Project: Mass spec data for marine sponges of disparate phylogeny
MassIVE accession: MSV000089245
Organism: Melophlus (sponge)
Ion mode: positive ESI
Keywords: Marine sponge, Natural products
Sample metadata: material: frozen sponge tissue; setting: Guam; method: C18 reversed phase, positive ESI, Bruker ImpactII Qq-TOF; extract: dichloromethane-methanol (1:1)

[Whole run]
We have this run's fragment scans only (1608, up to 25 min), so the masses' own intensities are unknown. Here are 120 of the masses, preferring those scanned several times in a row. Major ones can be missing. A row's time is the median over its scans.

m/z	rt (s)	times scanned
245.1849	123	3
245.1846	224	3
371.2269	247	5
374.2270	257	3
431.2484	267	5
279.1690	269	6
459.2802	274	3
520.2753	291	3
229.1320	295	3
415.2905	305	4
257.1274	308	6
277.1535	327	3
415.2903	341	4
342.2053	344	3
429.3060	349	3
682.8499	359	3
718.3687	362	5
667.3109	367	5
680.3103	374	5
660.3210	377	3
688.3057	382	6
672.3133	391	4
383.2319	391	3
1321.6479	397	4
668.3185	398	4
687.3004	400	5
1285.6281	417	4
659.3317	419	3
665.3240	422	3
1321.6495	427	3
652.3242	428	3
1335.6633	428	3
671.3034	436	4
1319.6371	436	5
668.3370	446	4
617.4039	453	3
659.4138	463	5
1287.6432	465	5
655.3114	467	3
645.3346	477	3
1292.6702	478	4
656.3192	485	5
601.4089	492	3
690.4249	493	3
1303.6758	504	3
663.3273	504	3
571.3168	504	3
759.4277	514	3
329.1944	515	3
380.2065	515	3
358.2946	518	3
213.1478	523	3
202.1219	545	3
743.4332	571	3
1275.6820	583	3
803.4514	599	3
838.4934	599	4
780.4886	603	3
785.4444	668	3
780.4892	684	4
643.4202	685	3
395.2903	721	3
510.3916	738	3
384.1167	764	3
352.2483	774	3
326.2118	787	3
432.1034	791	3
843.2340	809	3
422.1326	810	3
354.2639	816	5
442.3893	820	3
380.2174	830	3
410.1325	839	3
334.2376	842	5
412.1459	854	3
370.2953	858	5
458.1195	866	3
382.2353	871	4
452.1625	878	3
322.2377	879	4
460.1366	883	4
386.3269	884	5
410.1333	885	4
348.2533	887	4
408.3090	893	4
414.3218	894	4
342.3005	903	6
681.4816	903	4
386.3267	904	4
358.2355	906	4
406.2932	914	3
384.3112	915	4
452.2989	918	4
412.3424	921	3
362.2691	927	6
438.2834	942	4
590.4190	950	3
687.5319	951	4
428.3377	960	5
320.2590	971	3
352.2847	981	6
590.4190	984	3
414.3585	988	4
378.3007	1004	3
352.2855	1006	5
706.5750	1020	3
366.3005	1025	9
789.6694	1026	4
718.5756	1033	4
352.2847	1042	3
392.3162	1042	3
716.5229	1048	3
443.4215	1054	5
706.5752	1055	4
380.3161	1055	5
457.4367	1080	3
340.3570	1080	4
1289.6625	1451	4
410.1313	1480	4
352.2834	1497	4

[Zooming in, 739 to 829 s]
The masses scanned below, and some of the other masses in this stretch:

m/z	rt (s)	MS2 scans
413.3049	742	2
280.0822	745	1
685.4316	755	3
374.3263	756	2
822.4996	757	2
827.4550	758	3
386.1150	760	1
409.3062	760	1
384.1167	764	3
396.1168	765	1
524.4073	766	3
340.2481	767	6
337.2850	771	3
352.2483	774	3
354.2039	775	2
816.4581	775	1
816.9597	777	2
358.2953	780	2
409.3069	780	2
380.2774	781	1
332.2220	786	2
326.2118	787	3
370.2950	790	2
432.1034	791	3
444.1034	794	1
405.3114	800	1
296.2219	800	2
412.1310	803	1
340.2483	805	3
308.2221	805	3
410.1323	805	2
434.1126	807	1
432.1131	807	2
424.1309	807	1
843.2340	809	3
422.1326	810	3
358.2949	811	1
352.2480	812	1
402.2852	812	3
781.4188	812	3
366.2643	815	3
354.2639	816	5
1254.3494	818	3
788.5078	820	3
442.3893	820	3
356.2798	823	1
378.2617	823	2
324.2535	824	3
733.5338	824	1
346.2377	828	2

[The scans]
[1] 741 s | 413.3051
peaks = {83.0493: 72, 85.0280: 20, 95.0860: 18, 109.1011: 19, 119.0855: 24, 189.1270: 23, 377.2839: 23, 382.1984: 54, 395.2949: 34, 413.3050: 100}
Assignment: Ion formula C27H41O3+; adduct and structure open. Class: Steroids and steroid derivatives.
Annotated peaks:
  m/z 83.0493 C5H7O+
  m/z 85.0280 C4H5O2+
  m/z 95.0860 C7H11+
  m/z 109.1011 C8H13+
  m/z 119.0855 C9H11+
  m/z 189.1270 C13H17O+
  m/z 377.2839 C27H37O+ loss of 2 H2O
  m/z 395.2949 C27H39O2+ loss of H2O
  m/z 413.3050 C27H41O3+ precursor

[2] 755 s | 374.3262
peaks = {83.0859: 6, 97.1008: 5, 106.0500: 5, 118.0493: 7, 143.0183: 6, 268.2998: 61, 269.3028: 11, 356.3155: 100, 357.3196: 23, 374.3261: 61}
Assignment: Ion C21H44NO4+, likely [M+H]+ of C21H43NO4; structure open.
Annotated peaks:
  m/z 83.0859 C6H11+
  m/z 97.1008 C7H13+
  m/z 106.0500 C3H8NO3+
  m/z 118.0493 C4H8NO3+
  m/z 268.2998 C18H38N+
  m/z 356.3155 C21H42NO3+ loss of H2O
  m/z 374.3261 C21H44NO4+ precursor

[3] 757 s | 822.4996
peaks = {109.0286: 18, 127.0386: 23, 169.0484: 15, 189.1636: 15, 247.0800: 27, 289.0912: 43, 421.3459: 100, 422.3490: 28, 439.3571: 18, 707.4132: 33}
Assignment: Ion C44H72NO13+, likely [M+NH4]+ of C44H68O13; structure open.
Annotated peaks:
  m/z 109.0286 C6H5O2+
  m/z 127.0386 C6H7O3+
  m/z 169.0484 C8H9O4+
  m/z 189.1636 C14H21+
  m/z 247.0800 C10H15O7+
  m/z 289.0912 C12H17O8+
  m/z 421.3459 C30H45O+
  m/z 439.3571 C30H47O2+
  m/z 707.4132 C42H59O9+

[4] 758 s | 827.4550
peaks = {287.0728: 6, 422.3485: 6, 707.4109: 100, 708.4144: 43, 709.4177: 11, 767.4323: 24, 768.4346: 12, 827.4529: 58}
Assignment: Elutes with scan 3, and the two masses fit one molecule, C44H68O13, as [M+NH4]+ there and [M+Na]+ here. The ion is then C44H68NaO13+.
Annotated peaks:
  m/z 287.0728 C10H16NaO8+
  m/z 767.4323 C42H64NaO11+ loss of C2H4O2
  m/z 827.4529 C44H68NaO13+ precursor

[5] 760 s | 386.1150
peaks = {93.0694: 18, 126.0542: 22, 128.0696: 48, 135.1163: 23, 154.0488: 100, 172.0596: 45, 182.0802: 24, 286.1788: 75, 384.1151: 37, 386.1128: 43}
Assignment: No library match. No confident formula. Small ions: 135.1163 C10H15+, 93.0694 C7H9+.

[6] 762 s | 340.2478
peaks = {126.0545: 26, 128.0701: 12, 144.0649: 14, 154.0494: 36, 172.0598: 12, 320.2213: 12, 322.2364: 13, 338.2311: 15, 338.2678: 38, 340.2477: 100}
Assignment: Ion C19H34NO4+, likely [M+H]+ of C19H33NO4; structure open.
Annotated peaks:
  m/z 126.0545 C6H8NO2+
  m/z 128.0701 C6H10NO2+
  m/z 144.0649 C6H10NO3+
  m/z 154.0494 C7H8NO3+
  m/z 172.0598 C7H10NO4+
  m/z 322.2364 C19H32NO3+ loss of H2O
  m/z 340.2477 C19H34NO4+ precursor

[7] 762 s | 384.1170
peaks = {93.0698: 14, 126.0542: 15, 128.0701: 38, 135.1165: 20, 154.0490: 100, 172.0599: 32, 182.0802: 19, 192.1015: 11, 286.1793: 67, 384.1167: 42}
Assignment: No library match. No confident formula. Small ions: 135.1165 C10H15+, 93.0698 C7H9+.

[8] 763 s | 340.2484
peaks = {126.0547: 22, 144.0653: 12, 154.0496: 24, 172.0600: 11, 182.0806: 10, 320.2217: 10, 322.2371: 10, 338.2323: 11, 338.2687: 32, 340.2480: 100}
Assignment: Ion C19H34NO4+, likely [M+H]+ of C19H33NO4; structure open.
Annotated peaks:
  m/z 126.0547 C6H8NO2+
  m/z 144.0653 C6H10NO3+
  m/z 154.0496 C7H8NO3+
  m/z 172.0600 C7H10NO4+
  m/z 182.0806 C9H12NO3+
  m/z 322.2371 C19H32NO3+ loss of H2O
  m/z 340.2480 C19H34NO4+ precursor

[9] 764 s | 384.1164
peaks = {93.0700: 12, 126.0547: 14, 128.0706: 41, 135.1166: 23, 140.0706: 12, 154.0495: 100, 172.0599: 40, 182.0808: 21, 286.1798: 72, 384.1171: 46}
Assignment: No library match. No confident formula. Small ions: 135.1166 C10H15+, 93.0700 C7H9+.

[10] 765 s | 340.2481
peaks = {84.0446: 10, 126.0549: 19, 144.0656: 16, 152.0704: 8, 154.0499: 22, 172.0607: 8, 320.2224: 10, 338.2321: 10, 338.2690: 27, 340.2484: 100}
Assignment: Ion C19H34NO4+, likely [M+H]+ of C19H33NO4; structure open.
Annotated peaks:
  m/z 84.0446 C4H6NO+
  m/z 126.0549 C6H8NO2+
  m/z 144.0656 C6H10NO3+
  m/z 152.0704 C8H10NO2+
  m/z 154.0499 C7H8NO3+
  m/z 172.0607 C7H10NO4+
  m/z 340.2484 C19H34NO4+ precursor

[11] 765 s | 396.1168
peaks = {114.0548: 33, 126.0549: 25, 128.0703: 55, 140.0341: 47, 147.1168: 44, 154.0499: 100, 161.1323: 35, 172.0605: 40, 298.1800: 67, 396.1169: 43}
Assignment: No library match. No confident formula. Small ions: 161.1323 C12H17+, 147.1168 C11H15+, 140.0341 C6H6NO3+, 114.0548 C5H8NO2+.

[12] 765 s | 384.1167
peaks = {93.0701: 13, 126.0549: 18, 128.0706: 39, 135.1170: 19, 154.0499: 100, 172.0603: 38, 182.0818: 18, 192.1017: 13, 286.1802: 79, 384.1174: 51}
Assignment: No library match. No confident formula. Small ions: 135.1170 C10H15+, 93.0701 C7H9+.

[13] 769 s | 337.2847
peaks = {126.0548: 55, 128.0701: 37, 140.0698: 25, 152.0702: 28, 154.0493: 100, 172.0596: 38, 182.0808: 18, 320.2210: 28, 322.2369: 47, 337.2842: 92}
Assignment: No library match. No confident formula.

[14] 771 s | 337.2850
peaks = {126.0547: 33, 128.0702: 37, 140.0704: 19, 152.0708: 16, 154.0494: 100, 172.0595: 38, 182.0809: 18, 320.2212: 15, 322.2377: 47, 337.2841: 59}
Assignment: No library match. No confident formula. Small ions: 152.0708 C8H10NO2+.

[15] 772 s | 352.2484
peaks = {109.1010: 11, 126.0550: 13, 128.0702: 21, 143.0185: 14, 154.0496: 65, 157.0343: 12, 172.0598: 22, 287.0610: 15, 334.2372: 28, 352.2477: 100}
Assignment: Ion C20H34NO4+, likely [M+H]+ of C20H33NO4; structure open.
Annotated peaks:
  m/z 109.1010 C8H13+
  m/z 126.0550 C6H8NO2+
  m/z 128.0702 C6H10NO2+
  m/z 154.0496 C7H8NO3+
  m/z 172.0598 C7H10NO4+
  m/z 334.2372 C20H32NO3+ loss of H2O
  m/z 352.2477 C20H34NO4+ precursor

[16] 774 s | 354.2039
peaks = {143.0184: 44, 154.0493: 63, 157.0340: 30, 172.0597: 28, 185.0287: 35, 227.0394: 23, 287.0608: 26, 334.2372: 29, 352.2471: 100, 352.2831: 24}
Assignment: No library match. No confident formula.

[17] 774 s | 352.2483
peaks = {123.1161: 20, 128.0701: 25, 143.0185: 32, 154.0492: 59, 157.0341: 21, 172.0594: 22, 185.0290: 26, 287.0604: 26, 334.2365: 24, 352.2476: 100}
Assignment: Ion formula probably C20H34NO4+.
Annotated peaks:
  m/z 123.1161 C9H15+
  m/z 128.0701 C6H10NO2+
  m/z 154.0492 C7H8NO3+
  m/z 172.0594 C7H10NO4+
  m/z 334.2365 C20H32NO3+ loss of H2O
  m/z 352.2476 C20H34NO4+ precursor

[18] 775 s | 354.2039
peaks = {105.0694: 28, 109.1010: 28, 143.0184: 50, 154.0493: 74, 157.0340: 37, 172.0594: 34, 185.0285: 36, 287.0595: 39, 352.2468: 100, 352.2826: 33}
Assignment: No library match. No confident formula. Small ions: 109.1010 C8H13+, 105.0694 C8H9+.

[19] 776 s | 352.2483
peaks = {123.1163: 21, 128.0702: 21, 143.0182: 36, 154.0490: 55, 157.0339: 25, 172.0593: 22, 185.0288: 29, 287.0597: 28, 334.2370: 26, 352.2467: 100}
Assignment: Ion formula probably C20H34NO4+.
Annotated peaks:
  m/z 123.1163 C9H15+
  m/z 128.0702 C6H10NO2+
  m/z 154.0490 C7H8NO3+
  m/z 172.0593 C7H10NO4+
  m/z 334.2370 C20H32NO3+ loss of H2O
  m/z 352.2467 C20H34NO4+ precursor

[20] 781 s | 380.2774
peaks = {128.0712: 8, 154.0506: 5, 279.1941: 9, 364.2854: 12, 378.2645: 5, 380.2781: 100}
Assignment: Ion formula probably C22H38NO4+. A better scan would help confirm this.

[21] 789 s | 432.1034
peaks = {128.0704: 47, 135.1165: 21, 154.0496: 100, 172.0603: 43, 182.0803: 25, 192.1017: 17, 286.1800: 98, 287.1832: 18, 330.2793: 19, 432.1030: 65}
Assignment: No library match. No confident formula. Small ions: 135.1165 C10H15+.

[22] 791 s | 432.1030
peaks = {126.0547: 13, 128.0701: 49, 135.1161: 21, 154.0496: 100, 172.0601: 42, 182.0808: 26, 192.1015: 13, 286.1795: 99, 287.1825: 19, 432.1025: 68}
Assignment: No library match. No confident formula. Small ions: 135.1161 C10H15+.

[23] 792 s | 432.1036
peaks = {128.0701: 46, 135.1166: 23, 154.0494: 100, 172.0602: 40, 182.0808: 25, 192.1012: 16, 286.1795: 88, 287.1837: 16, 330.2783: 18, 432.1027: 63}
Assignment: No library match. No confident formula. Small ions: 135.1166 C10H15+.

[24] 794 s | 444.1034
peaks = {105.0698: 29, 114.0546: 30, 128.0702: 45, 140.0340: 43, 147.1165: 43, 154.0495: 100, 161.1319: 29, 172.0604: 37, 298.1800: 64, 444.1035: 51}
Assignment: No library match. No confident formula. Small ions: 161.1319 C12H17+, 147.1165 C11H15+, 140.0340 C6H6NO3+, 114.0546 C5H8NO2+, 105.0698 C8H9+.

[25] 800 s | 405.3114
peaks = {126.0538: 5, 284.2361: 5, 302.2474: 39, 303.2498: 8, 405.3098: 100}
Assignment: Ion C24H41N2O3+, likely [M+H]+ of C24H40N2O3; structure open.
Annotated peaks:
  m/z 126.0538 C6H8NO2+
  m/z 284.2361 C20H30N+
  m/z 302.2474 C20H32NO+
  m/z 405.3098 C24H41N2O3+ precursor

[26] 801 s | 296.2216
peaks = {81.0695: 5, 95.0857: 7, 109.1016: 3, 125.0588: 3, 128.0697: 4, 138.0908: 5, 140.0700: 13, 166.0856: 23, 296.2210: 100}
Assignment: Ion C17H30NO3+, likely [M+H]+ of C17H29NO3; structure open.
Annotated peaks:
  m/z 81.0695 C6H9+
  m/z 95.0857 C7H11+
  m/z 109.1016 C8H13+
  m/z 125.0588 C7H9O2+
  m/z 128.0697 C6H10NO2+
  m/z 138.0908 C8H12NO+
  m/z 140.0700 C7H10NO2+
  m/z 166.0856 C9H12NO2+
  m/z 296.2210 C17H30NO3+ precursor
Possible structures for C17H29NO3 [M+H]+ (probability):
  0.16 CCCCCCCCCCC(=O)c1c(O)c(C)n(C)c1O (in silico)
  0.84 other

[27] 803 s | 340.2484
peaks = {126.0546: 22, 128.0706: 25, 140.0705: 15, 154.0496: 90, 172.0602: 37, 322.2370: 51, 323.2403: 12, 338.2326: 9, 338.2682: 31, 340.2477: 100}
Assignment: Ion C19H34NO4+, likely [M+H]+ of C19H33NO4; structure open.
Annotated peaks:
  m/z 126.0546 C6H8NO2+
  m/z 128.0706 C6H10NO2+
  m/z 140.0705 C7H10NO2+
  m/z 154.0496 C7H8NO3+
  m/z 172.0602 C7H10NO4+
  m/z 322.2370 C19H32NO3+ loss of H2O
  m/z 340.2477 C19H34NO4+ precursor

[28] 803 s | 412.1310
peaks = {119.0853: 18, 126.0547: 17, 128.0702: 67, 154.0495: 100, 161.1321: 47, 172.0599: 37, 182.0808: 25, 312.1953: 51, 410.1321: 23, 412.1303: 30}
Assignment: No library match. No confident formula. Small ions: 161.1321 C12H17+, 119.0853 C9H11+.

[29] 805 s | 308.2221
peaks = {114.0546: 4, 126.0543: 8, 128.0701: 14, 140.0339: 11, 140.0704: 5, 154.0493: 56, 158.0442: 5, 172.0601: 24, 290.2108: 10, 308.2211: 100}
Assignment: Ion C18H30NO3+, likely [M+H]+ of C18H29NO3; structure open.
Annotated peaks:
  m/z 114.0546 C5H8NO2+
  m/z 126.0543 C6H8NO2+
  m/z 128.0701 C6H10NO2+
  m/z 140.0339 C6H6NO3+
  m/z 140.0704 C7H10NO2+
  m/z 154.0493 C7H8NO3+
  m/z 290.2108 C18H28NO2+ loss of H2O
  m/z 308.2211 C18H30NO3+ precursor

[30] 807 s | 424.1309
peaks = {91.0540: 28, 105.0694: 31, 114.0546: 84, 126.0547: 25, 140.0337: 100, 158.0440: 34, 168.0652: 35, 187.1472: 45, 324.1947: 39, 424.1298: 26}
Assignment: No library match. Ranked ion formulas (unconfirmed): C23H23NO5P+, score 0.65; C22H22N3O4S+, score 0.24. If right, neutral C23H22NO5P, [M+H]+. If C23H23NO5P+: peaks explained: 126.0547 C6H8NO2+, 114.0546 C5H8NO2+, 105.0694 C8H9+, 91.0540 C7H7+.

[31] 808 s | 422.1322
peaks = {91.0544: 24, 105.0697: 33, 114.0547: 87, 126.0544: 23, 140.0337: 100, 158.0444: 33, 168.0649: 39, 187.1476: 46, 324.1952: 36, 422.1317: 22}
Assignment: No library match. Ranked ion formulas (unconfirmed): C22H20N3O6+, score 0.20; C15H25N3O9P+, score 0.20. Small ions: 140.0337 C6H6NO3+, 114.0547 C5H8NO2+, 105.0697 C8H9+, 91.0544 C7H7+. Possible markers: 91.0544 (benzyl or tropylium).

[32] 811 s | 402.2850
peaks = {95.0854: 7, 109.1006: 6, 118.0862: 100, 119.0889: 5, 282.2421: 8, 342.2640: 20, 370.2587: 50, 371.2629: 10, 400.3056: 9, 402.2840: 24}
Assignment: Ion formula probably C21H40NO6+.
Annotated peaks:
  m/z 95.0854 C7H11+
  m/z 109.1006 C8H13+
  m/z 118.0862 C5H12NO2+
  m/z 282.2421 C17H32NO2+
  m/z 342.2640 C19H36NO4+ loss of C2H4O2
  m/z 370.2587 C20H36NO5+ loss of CH4O
  m/z 402.2840 C21H40NO6+ precursor

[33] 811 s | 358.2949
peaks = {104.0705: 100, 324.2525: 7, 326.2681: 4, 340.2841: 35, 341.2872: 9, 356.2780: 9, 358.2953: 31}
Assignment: Ion formula C20H40NO4+; adduct and structure open. Class: Carboxylic acids and derivatives.
Annotated peaks:
  m/z 104.0705 C4H10NO2+
  m/z 324.2525 C19H34NO3+
  m/z 326.2681 C19H36NO3+ loss of CH4O
  m/z 340.2841 C20H38NO3+ loss of H2O
  m/z 358.2953 C20H40NO4+ precursor

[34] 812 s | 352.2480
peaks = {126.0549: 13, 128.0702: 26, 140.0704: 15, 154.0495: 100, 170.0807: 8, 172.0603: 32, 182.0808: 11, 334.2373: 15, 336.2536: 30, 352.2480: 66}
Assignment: Ion C20H34NO4+, likely [M+H]+ of C20H33NO4; structure open.
Annotated peaks:
  m/z 126.0549 C6H8NO2+
  m/z 128.0702 C6H10NO2+
  m/z 140.0704 C7H10NO2+
  m/z 154.0495 C7H8NO3+
  m/z 170.0807 C8H12NO3+
  m/z 172.0603 C7H10NO4+
  m/z 182.0808 C9H12NO3+
  m/z 334.2373 C20H32NO3+ loss of H2O
  m/z 352.2480 C20H34NO4+ precursor

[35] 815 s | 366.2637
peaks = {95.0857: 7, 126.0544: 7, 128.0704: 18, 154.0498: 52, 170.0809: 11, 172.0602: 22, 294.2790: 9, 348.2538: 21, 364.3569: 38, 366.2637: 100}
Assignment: Ion formula C21H36NO4+; adduct and structure open.
Annotated peaks:
  m/z 95.0857 C7H11+
  m/z 126.0544 C6H8NO2+
  m/z 128.0704 C6H10NO2+
  m/z 154.0498 C7H8NO3+
  m/z 170.0809 C8H12NO3+
  m/z 172.0602 C7H10NO4+
  m/z 294.2790 C19H36NO+ loss of C2O3
  m/z 348.2538 C21H34NO3+ loss of H2O
  m/z 366.2637 C21H36NO4+ precursor

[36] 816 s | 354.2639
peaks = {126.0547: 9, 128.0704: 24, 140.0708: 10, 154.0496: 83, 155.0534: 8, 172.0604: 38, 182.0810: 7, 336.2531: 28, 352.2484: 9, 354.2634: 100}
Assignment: Ion C20H36NO4+, likely [M+H]+ of C20H35NO4; structure open.
Annotated peaks:
  m/z 126.0547 C6H8NO2+
  m/z 128.0704 C6H10NO2+
  m/z 140.0708 C7H10NO2+
  m/z 154.0496 C7H8NO3+
  m/z 172.0604 C7H10NO4+
  m/z 182.0810 C9H12NO3+
  m/z 336.2531 C20H34NO3+ loss of H2O
  m/z 354.2634 C20H36NO4+ precursor

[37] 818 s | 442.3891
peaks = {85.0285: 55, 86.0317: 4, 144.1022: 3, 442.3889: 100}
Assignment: Ion formula C26H52NO4+; adduct and structure open. Class: Fatty Acyls.
Annotated peaks:
  m/z 85.0285 C4H5O2+
  m/z 144.1022 C7H14NO2+
  m/z 442.3889 C26H52NO4+ precursor

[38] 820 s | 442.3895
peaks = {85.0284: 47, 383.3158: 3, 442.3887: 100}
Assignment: Ion formula C26H52NO4+; adduct and structure open. Class: Fatty Acyls.
Annotated peaks:
  m/z 85.0284 C4H5O2+
  m/z 383.3158 C23H43O4+ loss of C3H9N
  m/z 442.3887 C26H52NO4+ precursor

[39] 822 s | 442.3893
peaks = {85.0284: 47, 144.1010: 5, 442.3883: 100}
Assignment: Ion formula C26H52NO4+; adduct and structure open. Class: Fatty Acyls.
Annotated peaks:
  m/z 85.0284 C4H5O2+
  m/z 144.1010 C7H14NO2+
  m/z 442.3883 C26H52NO4+ precursor

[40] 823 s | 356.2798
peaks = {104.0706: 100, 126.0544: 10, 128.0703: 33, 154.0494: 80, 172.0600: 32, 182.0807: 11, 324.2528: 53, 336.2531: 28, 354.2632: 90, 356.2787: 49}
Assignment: Ion C20H38NO4+, likely [M+H]+ of C20H37NO4; structure open.
Annotated peaks:
  m/z 104.0706 C4H10NO2+
  m/z 126.0544 C6H8NO2+
  m/z 128.0703 C6H10NO2+
  m/z 154.0494 C7H8NO3+
  m/z 172.0600 C7H10NO4+
  m/z 182.0807 C9H12NO3+
  m/z 324.2528 C19H34NO3+ loss of CH4O
  m/z 356.2787 C20H38NO4+ precursor

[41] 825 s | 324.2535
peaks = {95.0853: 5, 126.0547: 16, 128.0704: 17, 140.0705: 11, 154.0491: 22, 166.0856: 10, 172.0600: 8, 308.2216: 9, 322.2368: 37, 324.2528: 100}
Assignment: Ion C19H34NO3+, likely [M+H]+ of C19H33NO3; structure open.
Annotated peaks:
  m/z 95.0853 C7H11+
  m/z 126.0547 C6H8NO2+
  m/z 128.0704 C6H10NO2+
  m/z 140.0705 C7H10NO2+
  m/z 154.0491 C7H8NO3+
  m/z 166.0856 C9H12NO2+
  m/z 308.2216 C18H30NO3+ loss of CH4
  m/z 324.2528 C19H34NO3+ precursor
Possible structures for C19H33NO3 [M+H]+ (probability):
  0.15 Melophlin O, CCC(C)CCCCCCCCC(O)=C1C(=O)C(C)N(C)C1=O
  0.12 Melophlin N, CC(C)CCCCCCCCCC(O)=C1C(=O)C(C)N(C)C1=O
  0.09 Melophlin C, CCCCCCCC(C)CCCC(O)=C1C(=O)C(C)N(C)C1=O
  0.06 melophlin B, CCCCCCCCC(C)CCC(O)=C1C(=O)C(C)N(C)C1=O
  0.58 other

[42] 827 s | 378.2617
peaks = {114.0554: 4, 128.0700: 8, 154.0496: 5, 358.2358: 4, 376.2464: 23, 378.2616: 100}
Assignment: Appears at about the same time as scan 40, and together they fit one molecule, C20H37NO4, as [M+H]+ there and [M+Na]+ here. The ion is then C20H37NNaO4+.

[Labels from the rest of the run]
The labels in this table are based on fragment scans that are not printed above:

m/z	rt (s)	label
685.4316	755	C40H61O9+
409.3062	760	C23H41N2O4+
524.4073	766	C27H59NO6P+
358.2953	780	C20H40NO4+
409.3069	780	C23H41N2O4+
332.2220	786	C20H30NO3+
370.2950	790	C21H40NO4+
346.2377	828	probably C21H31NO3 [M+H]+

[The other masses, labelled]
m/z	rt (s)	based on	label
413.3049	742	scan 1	C27H41O3+
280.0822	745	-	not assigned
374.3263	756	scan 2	probably C21H43NO4 [M+H]+
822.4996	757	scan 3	probably C44H68O13 [M+NH4]+
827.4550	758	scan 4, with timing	probably [M+Na]+ of the molecule that gives 822.4996 (C44H68O13)
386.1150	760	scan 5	not assigned
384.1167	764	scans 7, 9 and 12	not assigned
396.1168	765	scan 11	not assigned
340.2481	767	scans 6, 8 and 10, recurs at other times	probably C19H33NO4 [M+H]+ (perhaps background, or a peak's tail)
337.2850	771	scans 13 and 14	not assigned
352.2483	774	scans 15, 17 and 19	probably C20H33NO4 [M+H]+
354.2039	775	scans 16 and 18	not assigned
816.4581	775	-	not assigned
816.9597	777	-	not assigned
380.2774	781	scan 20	tentatively C22H38NO4+
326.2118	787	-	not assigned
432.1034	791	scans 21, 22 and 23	not assigned
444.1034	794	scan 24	not assigned
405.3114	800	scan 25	probably C24H40N2O3 [M+H]+
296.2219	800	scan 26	probably C17H29NO3 [M+H]+
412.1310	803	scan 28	not assigned
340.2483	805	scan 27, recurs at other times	probably C19H33NO4 [M+H]+ (perhaps background, or a peak's tail)
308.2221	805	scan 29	probably C18H29NO3 [M+H]+
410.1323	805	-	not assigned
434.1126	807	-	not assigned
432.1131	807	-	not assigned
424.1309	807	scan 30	not assigned
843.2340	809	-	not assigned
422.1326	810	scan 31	not assigned
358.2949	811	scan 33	C20H40NO4+
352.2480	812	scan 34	probably C20H33NO4 [M+H]+
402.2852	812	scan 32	tentatively C21H40NO6+
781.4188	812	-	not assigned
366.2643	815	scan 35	C21H36NO4+
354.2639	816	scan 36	probably C20H35NO4 [M+H]+
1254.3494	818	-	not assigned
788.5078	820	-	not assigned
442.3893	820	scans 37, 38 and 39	C26H52NO4+
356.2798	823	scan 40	probably C20H37NO4 [M+H]+
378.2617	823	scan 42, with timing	probably [M+Na]+ of the molecule that gives 356.2798 (C20H37NO4)
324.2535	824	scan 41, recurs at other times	probably C19H33NO3 [M+H]+ (perhaps background, or a peak's tail)
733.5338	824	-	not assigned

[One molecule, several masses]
- At 757 s, 2 masses probably come from one molecule, C44H68O13: 822.4996 [M+NH4]+ and 827.4550 [M+Na]+.
- At 823 s, 2 masses probably come from one molecule, C20H37NO4: 356.2798 [M+H]+ and 378.2617 [M+Na]+.